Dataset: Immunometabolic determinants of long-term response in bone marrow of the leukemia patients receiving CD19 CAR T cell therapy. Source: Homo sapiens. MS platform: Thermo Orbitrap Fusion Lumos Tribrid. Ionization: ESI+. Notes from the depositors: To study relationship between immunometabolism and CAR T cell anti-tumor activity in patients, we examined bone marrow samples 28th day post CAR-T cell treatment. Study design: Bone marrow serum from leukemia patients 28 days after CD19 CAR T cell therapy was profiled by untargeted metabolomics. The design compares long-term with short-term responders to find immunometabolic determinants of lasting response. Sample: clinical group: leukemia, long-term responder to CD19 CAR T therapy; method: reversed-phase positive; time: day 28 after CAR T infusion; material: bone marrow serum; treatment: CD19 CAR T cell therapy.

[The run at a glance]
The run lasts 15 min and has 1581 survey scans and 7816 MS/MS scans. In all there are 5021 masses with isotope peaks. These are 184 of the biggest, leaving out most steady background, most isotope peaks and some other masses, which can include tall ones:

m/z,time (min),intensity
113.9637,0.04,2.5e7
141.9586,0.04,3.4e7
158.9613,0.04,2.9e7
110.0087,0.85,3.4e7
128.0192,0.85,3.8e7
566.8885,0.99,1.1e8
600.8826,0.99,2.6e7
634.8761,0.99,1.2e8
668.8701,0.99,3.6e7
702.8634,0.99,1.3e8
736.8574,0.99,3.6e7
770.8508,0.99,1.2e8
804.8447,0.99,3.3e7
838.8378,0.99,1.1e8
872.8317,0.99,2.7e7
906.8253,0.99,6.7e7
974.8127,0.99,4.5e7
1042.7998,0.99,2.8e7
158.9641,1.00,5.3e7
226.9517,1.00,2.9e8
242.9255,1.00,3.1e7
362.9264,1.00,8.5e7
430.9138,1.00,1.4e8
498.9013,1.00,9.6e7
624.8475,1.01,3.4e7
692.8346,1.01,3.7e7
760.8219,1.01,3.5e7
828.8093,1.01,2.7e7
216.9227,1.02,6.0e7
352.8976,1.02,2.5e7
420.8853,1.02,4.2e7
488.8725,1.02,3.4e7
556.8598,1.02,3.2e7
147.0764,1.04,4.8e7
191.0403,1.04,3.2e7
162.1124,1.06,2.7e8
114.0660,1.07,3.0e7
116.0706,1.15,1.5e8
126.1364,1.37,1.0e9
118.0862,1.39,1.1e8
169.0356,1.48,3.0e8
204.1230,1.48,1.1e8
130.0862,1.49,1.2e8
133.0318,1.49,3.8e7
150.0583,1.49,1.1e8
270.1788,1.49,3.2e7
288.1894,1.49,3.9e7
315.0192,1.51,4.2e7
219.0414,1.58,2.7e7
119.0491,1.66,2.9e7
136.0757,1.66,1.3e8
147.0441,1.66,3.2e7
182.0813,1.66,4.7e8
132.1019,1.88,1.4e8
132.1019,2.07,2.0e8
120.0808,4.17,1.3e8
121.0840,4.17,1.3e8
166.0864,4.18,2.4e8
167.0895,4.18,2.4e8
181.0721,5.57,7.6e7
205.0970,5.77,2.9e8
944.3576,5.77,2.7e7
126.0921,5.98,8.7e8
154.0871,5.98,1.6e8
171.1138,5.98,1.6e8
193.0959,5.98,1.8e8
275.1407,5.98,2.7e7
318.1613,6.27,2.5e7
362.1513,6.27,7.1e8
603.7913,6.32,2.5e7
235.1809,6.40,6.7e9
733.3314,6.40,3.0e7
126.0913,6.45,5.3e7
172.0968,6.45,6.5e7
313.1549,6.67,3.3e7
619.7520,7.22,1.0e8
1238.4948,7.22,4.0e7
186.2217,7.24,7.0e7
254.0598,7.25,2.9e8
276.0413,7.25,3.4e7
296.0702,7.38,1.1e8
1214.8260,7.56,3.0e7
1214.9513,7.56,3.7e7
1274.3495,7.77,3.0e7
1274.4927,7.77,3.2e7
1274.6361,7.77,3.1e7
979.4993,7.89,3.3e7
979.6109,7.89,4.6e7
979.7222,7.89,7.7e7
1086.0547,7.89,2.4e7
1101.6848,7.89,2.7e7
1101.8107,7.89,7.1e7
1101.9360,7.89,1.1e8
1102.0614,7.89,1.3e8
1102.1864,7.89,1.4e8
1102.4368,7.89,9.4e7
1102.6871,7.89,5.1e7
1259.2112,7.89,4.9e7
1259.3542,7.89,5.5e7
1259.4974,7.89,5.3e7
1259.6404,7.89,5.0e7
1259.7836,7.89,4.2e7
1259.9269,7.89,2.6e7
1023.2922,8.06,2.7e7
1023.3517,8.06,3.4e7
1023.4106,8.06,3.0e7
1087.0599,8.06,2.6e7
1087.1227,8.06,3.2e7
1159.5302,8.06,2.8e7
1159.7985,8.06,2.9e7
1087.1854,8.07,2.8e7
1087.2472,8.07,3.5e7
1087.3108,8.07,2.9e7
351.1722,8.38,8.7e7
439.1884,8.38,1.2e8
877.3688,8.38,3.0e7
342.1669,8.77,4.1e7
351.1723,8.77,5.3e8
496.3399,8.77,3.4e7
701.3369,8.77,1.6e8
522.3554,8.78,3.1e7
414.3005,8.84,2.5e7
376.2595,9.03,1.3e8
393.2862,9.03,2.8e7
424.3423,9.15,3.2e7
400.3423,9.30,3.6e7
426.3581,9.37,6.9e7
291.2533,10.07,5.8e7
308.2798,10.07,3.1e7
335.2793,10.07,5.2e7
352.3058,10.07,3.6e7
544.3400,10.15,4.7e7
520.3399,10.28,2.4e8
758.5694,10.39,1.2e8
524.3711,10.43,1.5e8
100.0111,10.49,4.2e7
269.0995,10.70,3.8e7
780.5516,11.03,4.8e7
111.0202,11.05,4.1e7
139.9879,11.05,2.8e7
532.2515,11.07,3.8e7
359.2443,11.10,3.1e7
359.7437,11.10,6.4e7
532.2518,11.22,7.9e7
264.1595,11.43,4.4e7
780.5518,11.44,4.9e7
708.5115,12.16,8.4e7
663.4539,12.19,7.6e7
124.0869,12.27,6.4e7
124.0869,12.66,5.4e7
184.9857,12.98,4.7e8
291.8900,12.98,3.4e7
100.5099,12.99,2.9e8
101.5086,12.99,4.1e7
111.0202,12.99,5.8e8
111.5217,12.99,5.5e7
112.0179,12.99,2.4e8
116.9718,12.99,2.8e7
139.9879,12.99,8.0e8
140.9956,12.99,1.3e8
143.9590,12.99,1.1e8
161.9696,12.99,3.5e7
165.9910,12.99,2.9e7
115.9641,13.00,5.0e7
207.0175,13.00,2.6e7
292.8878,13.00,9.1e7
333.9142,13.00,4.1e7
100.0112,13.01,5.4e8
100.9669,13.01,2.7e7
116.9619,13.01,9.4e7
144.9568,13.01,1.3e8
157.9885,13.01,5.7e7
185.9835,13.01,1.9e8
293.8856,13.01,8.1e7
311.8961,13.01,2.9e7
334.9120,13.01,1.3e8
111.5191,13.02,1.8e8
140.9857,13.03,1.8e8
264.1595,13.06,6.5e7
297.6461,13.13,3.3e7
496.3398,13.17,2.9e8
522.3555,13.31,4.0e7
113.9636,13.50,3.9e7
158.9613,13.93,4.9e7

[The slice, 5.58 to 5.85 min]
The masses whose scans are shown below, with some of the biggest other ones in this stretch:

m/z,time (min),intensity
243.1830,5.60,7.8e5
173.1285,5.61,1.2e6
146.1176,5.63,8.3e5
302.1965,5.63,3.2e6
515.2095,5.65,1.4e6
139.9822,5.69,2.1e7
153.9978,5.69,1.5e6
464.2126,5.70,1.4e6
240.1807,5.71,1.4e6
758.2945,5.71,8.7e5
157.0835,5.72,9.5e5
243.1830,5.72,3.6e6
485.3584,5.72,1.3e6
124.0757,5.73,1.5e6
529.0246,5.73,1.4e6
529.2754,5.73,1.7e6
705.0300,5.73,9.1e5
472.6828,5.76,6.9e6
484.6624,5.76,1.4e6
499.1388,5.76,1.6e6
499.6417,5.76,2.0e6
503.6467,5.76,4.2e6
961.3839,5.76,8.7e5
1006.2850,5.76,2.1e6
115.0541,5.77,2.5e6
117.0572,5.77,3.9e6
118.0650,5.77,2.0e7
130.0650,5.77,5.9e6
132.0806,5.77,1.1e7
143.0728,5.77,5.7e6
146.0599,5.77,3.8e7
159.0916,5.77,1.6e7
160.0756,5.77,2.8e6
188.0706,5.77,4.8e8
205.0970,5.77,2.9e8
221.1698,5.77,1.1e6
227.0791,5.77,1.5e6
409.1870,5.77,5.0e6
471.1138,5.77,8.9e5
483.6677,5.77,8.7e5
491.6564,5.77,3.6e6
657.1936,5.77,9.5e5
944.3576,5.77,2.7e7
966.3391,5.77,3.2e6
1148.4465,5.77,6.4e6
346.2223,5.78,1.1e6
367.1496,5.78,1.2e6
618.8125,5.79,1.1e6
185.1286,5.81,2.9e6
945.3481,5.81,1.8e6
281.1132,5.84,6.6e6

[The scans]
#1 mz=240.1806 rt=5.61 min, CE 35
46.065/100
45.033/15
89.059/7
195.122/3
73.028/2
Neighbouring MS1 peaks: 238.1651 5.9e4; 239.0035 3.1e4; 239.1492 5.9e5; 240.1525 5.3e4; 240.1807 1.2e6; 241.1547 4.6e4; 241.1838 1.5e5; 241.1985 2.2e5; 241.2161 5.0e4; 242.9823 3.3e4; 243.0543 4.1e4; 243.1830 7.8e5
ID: Best ion formula, uncertain: C10H26NO5+. The call may need more than this one scan.
Peak formulas, by exact mass: 89.059 = C4H9O2+ | 45.033 = C2H5O+

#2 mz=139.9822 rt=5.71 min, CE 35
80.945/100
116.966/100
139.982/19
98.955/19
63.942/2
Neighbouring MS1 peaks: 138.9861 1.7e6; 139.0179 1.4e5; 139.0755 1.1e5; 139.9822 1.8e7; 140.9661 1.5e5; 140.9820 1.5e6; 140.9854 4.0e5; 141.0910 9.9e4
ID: Reads as inorganic or metal-containing ion.

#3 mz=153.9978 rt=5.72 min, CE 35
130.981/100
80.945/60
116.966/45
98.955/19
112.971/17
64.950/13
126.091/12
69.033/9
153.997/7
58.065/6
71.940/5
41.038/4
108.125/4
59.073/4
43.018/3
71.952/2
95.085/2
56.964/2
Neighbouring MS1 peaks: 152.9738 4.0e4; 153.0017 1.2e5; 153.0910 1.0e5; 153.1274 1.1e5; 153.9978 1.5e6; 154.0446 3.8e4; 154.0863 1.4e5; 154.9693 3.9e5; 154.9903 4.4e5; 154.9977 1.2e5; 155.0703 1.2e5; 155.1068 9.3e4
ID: Reads as inorganic or metal-containing ion.

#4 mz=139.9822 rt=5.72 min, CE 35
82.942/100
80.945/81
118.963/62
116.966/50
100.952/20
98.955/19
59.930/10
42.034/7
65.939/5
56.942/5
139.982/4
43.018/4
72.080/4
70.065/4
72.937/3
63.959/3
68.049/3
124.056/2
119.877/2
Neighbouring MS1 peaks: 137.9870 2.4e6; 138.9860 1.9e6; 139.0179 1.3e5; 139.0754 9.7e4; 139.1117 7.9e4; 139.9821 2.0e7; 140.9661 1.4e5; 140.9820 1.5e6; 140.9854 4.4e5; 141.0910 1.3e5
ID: Reads as inorganic or metal-containing ion.

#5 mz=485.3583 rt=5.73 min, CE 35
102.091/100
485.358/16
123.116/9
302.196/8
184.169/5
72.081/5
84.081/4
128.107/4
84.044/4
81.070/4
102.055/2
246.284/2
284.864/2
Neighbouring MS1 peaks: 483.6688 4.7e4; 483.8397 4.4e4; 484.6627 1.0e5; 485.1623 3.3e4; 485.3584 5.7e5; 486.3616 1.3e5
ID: Ion formula C26H49N2O6+; adduct and structure open. Likely class: Piperidines.
Peak formulas, by exact mass: 485.358 = C26H49N2O6+ (precursor) | 302.196 = C15H28NO5+ loss of C11H21NO | 184.169 = C11H22NO+ | 123.116 = C9H15+ | 102.091 = C5H12NO+ | 72.081 = C4H10N+

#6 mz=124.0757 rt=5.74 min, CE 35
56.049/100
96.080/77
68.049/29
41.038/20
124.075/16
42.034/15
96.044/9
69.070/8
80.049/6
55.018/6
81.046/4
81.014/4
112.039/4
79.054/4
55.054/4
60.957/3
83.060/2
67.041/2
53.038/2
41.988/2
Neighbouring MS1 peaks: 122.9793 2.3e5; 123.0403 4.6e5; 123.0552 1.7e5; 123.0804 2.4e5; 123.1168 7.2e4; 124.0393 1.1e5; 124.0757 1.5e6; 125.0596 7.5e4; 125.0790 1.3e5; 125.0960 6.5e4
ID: Ion formula C7H10NO+; adduct and structure open.
Peak formulas, by exact mass: 124.075 = C7H10NO+ (precursor) | 96.080 = C6H10N+ loss of CO | 96.044 = C5H6NO+ loss of C2H4 | 80.049 = C5H6N+ loss of C2H4O | 69.070 = C5H9+ loss of C2HNO | 68.049 = C4H6N+ loss of C3H4O | 56.049 = C3H6N+ loss of C4H4O | 55.018 = C3H3O+ loss of C4H7N | 42.034 = C2H4N+ loss of C5H6O | 41.038 = C3H5+ loss of C4H5NO

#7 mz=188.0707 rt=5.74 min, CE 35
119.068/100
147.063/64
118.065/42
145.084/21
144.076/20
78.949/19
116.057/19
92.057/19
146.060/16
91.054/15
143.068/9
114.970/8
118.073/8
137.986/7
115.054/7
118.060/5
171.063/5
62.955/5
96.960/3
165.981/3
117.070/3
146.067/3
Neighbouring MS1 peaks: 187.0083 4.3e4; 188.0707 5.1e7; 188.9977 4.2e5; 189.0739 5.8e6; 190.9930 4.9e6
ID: Ion formula C11H10NO2+; adduct and structure open. Some main peaks are unassigned, so the spectrum may be mixed.

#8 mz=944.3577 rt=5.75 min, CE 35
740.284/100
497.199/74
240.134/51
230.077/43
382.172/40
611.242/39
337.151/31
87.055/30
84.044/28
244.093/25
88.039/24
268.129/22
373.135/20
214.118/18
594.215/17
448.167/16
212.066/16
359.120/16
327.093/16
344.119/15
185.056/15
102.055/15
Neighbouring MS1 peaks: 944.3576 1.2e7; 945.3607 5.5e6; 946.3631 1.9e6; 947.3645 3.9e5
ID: No formula scored well. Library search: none.

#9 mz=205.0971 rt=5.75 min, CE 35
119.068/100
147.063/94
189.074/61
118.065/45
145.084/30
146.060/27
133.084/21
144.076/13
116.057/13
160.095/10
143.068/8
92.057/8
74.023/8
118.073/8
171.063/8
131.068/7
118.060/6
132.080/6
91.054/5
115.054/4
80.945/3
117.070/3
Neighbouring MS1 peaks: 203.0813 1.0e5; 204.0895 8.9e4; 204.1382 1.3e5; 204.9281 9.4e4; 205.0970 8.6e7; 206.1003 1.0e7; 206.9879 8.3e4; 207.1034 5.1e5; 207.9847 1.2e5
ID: Ion formula C11H13N2O2+; adduct and structure open. Some main peaks are unassigned, so the spectrum may be mixed.

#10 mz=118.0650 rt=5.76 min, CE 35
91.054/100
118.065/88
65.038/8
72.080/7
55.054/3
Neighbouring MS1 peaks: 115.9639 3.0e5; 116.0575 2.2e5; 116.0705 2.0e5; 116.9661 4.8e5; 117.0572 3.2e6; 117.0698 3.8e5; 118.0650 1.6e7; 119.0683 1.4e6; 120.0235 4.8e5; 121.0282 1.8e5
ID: Comes out with scan 7, whose fragments include this mass, so it may be a piece formed before the scan. Going by this scan only: Ion formula C8H8N+; adduct and structure open.
Peak formulas, by exact mass: 118.065 = C8H8N+ (precursor) | 91.054 = C7H7+ loss of HCN | 65.038 = C5H5+ loss of C3H3N

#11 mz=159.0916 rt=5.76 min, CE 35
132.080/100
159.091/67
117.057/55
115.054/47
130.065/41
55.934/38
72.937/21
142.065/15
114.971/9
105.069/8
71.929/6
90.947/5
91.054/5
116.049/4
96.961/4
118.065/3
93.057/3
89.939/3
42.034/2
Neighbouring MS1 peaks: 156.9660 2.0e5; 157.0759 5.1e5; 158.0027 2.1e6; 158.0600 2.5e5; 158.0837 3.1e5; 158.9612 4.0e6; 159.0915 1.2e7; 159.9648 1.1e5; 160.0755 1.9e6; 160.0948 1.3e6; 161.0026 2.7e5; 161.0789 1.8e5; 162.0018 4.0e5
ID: Likely formula C10H10N2 ([M+H]+, ion C10H11N2+). Likely class: Indoles and derivatives.
Peak formulas, by exact mass: 159.091 = C10H11N2+ (precursor) | 142.065 = C10H8N+ loss of NH3 | 132.080 = C9H10N+ loss of HCN | 130.065 = C9H8N+ loss of CH3N | 117.057 = C8H7N+• | 116.049 = C8H6N+ loss of C2H5N | 115.054 = C9H7+ loss of CH4N2 | 105.069 = C8H9+ loss of C2H2N2 | 91.054 = C7H7+ loss of C3H4N2
Possible structures for C10H10N2 [M+H]+ (probability): 1,2,3,4-tetrahydropyrrolo[2,3-b]indole, c1ccc2c3c([nH]c2c1)NCC3: 39% | 3-(aziridin-2-yl)-1H-indole, c1ccc2c(C3CN3)c[nH]c2c1: 10% | 2-(1H-indol-3-yl)ethanimine, N=CCc1c[nH]c2ccccc12: 6% | none of these: 45%

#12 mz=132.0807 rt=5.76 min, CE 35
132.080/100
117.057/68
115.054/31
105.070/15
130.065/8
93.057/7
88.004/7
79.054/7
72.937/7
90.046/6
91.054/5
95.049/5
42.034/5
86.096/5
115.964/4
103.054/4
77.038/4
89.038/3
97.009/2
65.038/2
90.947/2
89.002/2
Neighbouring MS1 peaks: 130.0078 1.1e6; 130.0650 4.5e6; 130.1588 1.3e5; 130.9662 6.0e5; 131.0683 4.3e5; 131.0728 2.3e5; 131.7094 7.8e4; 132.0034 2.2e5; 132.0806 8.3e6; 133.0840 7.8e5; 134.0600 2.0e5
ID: Elutes with scan 11, whose fragments include this mass, so it may be a piece broken off in the ion source. Without that clue: Ion formula C9H10N+; adduct and structure open. Likely class: Indoles and derivatives. Possibly formed in the source.
Peak formulas, by exact mass: 132.080 = C9H10N+ (precursor) | 117.057 = C8H7N+• | 115.054 = C9H7+ loss of NH3 | 105.070 = C8H9+ loss of HCN | 103.054 = C8H7+ loss of CH3N | 93.057 = C6H7N+• | 91.054 = C7H7+ loss of C2H3N | 89.038 = C7H5+ loss of C2H5N | 79.054 = C6H7+ loss of C3H3N | 77.038 = C6H5+ loss of C3H5N | 42.034 = C2H4N+ loss of C7H6

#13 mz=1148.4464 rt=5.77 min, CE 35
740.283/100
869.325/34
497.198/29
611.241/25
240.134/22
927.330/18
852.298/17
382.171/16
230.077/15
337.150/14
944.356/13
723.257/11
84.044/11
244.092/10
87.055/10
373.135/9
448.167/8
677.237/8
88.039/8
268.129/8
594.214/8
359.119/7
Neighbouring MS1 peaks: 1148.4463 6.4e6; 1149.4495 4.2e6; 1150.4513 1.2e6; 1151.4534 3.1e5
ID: No formula scored well. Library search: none.

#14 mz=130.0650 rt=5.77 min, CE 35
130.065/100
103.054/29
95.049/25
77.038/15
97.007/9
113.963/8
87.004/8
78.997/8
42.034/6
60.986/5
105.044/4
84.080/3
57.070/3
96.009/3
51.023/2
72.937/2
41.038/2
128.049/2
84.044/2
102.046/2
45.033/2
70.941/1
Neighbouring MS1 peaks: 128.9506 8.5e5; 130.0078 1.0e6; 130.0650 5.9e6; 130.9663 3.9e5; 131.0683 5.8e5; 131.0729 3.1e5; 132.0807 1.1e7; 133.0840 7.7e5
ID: Elutes with scan 11, whose fragments include this mass, so it may be a piece formed before the scan. From this scan alone: Ion formula C9H8N+; adduct and structure open. Possibly formed in the source.

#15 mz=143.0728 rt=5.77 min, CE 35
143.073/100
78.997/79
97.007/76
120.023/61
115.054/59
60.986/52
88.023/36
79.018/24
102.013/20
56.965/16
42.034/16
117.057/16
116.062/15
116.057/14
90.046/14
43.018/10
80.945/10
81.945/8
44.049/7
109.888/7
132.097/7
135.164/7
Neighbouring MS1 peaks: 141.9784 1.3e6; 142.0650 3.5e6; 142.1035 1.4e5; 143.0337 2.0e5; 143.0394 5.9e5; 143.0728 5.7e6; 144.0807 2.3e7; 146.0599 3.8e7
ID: Losses from the precursor: HCN to 116.062. No formula scored well. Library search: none.

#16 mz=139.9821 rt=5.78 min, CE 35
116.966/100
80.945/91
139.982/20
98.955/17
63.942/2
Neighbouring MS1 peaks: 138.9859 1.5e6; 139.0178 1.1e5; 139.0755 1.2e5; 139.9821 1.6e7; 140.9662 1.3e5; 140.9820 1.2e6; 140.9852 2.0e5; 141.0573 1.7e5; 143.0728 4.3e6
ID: Reads as inorganic or metal-containing ion.

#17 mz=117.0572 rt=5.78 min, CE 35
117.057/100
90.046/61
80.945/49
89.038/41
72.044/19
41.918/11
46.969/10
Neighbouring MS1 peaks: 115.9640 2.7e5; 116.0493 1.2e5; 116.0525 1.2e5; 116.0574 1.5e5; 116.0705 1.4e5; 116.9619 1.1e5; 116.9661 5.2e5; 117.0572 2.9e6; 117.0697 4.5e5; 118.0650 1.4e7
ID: Appears at about the same time as scan 11, whose fragments include this mass, so it may be a piece formed before the scan. From this scan alone: Losses from the precursor: HCN to 90.046. No formula scored well. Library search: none.

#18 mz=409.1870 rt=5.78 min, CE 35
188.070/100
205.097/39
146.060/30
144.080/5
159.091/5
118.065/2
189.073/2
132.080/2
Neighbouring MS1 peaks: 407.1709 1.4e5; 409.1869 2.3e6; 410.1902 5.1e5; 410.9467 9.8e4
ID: Elutes with scan 9, and together they fit one molecule, C11H12N2O2, as [M+H]+ there and [2M+H]+ here. So this ion is probably C22H25N4O4+.
Peak formulas, by exact mass: 205.097 = C11H13N2O2+ | 188.070 = C11H10NO2+ | 159.091 = C10H11N2+ | 146.060 = C9H8NO+ | 144.080 = C10H10N+

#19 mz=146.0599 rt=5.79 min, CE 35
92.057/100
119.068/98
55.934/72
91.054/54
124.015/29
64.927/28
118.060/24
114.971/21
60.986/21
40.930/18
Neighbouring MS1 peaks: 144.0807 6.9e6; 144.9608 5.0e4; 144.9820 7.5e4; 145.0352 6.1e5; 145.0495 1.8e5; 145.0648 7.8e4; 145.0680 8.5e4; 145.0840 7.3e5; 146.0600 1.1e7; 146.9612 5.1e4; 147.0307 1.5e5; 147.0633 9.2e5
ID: Elutes with scan 7, whose fragments include this mass, so it may be a piece broken off in the ion source. Without that clue: Ion formula C9H8NO+; adduct and structure open. Possibly formed in the source. Some main peaks are unassigned, so the spectrum may be mixed.

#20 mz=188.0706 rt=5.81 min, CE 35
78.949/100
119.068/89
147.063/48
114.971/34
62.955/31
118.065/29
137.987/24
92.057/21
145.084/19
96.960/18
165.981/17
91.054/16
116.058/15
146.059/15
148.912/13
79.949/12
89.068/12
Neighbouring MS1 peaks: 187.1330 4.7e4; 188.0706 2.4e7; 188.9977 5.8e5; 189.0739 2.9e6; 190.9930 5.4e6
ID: Appears at about the same time as scan 9, and the two masses fit one molecule, C11H12N2O2, as [M+H]+ there and [M+H-NH3]+ here. That would make the ion C11H10NO2+.

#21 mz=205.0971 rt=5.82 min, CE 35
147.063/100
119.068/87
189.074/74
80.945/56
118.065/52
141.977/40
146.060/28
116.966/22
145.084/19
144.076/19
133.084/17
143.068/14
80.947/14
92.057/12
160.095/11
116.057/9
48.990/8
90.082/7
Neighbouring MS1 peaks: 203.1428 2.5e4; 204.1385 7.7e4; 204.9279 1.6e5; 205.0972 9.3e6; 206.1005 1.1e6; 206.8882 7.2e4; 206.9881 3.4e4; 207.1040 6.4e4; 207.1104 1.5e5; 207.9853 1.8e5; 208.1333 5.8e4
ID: Ion formula C11H13N2O2+; adduct and structure open. A better scan would help confirm this. Some main peaks are unassigned, so the spectrum may be mixed.

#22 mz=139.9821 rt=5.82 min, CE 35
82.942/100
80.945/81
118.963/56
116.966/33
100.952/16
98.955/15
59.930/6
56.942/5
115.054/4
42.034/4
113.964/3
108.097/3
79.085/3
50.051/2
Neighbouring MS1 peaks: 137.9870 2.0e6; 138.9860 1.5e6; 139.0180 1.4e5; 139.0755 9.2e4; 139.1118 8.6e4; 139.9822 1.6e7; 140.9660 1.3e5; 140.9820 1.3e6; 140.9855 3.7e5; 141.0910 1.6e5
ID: Reads as inorganic or metal-containing ion.

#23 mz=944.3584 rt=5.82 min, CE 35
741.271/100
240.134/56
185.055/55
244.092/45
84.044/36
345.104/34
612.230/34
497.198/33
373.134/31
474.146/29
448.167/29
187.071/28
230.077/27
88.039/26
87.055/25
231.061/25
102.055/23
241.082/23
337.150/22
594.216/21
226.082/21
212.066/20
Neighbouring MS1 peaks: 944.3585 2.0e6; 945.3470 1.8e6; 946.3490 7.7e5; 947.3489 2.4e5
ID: No formula scored well. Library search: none.

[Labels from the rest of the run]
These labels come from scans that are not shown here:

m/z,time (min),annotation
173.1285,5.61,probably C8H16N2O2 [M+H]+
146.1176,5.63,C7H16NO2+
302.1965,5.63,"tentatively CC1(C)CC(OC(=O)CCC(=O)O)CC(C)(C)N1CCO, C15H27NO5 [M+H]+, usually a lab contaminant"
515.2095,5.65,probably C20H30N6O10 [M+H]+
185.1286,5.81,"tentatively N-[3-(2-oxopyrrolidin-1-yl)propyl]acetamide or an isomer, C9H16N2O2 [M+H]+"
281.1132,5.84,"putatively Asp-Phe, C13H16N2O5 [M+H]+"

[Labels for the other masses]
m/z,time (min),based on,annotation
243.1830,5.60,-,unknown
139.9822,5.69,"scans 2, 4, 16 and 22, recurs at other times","probably an inorganic or metal-containing ion (perhaps background, or a peak's tail)"
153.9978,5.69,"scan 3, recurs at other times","probably an inorganic or metal-containing ion (perhaps background, or a peak's tail)"
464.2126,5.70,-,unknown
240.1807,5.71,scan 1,tentatively C10H26NO5+
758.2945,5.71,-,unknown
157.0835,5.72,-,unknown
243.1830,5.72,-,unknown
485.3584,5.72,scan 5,C26H49N2O6+
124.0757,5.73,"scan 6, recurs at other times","C7H10NO+ (perhaps background, or a peak's tail)"
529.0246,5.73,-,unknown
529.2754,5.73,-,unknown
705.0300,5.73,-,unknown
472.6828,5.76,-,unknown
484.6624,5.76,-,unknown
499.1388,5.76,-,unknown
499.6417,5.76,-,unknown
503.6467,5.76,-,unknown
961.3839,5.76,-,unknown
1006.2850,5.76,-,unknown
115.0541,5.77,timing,probably an in-source fragment of the molecule that gives 159.0916 (C10H10N2)
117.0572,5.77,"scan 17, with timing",probably an in-source fragment of the molecule that gives 159.0916 (C10H10N2)
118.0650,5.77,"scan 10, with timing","C8H8N+, probably an in-source fragment of the molecule that gives 188.0706 (C11H10NO2+)"
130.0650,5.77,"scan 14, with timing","C9H8N+, probably an in-source fragment of the molecule that gives 159.0916 (C10H10N2)"
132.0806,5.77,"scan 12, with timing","C9H10N+, probably an in-source fragment of the molecule that gives 159.0916 (C10H10N2)"
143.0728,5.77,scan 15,unknown
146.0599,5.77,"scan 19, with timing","C9H8NO+, probably an in-source fragment of the molecule that gives 188.0706 (C11H10NO2+)"
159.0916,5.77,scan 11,probably C10H10N2 [M+H]+
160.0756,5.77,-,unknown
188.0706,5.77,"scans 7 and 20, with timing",probably [M+H-NH3]+ of the molecule that gives 205.0970 (C11H12N2O2)
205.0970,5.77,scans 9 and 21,"probably C11H13N2O2+ (the spectrum may be mixed), which with 227.0791, 409.1870 and 188.0706 fits [M+H]+ of C11H12N2O2"
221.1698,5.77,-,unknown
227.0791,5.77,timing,probably [M+Na]+ of the molecule that gives 205.0970 (C11H12N2O2)
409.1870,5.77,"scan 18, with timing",probably [2M+H]+ of the molecule that gives 205.0970 (C11H12N2O2)
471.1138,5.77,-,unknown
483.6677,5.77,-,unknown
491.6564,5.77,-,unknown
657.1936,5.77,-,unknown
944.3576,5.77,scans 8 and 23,unknown
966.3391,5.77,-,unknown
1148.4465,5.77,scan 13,unknown
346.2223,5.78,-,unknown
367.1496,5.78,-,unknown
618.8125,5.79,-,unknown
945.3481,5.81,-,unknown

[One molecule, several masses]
- At 5.77 min, 5 masses probably come from one molecule, C10H10N2: 159.0916 [M+H]+, 115.0541 fragment, 117.0572 fragment, 130.0650 fragment and 132.0806 fragment.
- At 5.77 min, 4 masses probably come from one molecule, C11H12N2O2: 205.0970 [M+H]+, 227.0791 [M+Na]+, 409.1870 [2M+H]+ and 188.0706 [M+H-NH3]+.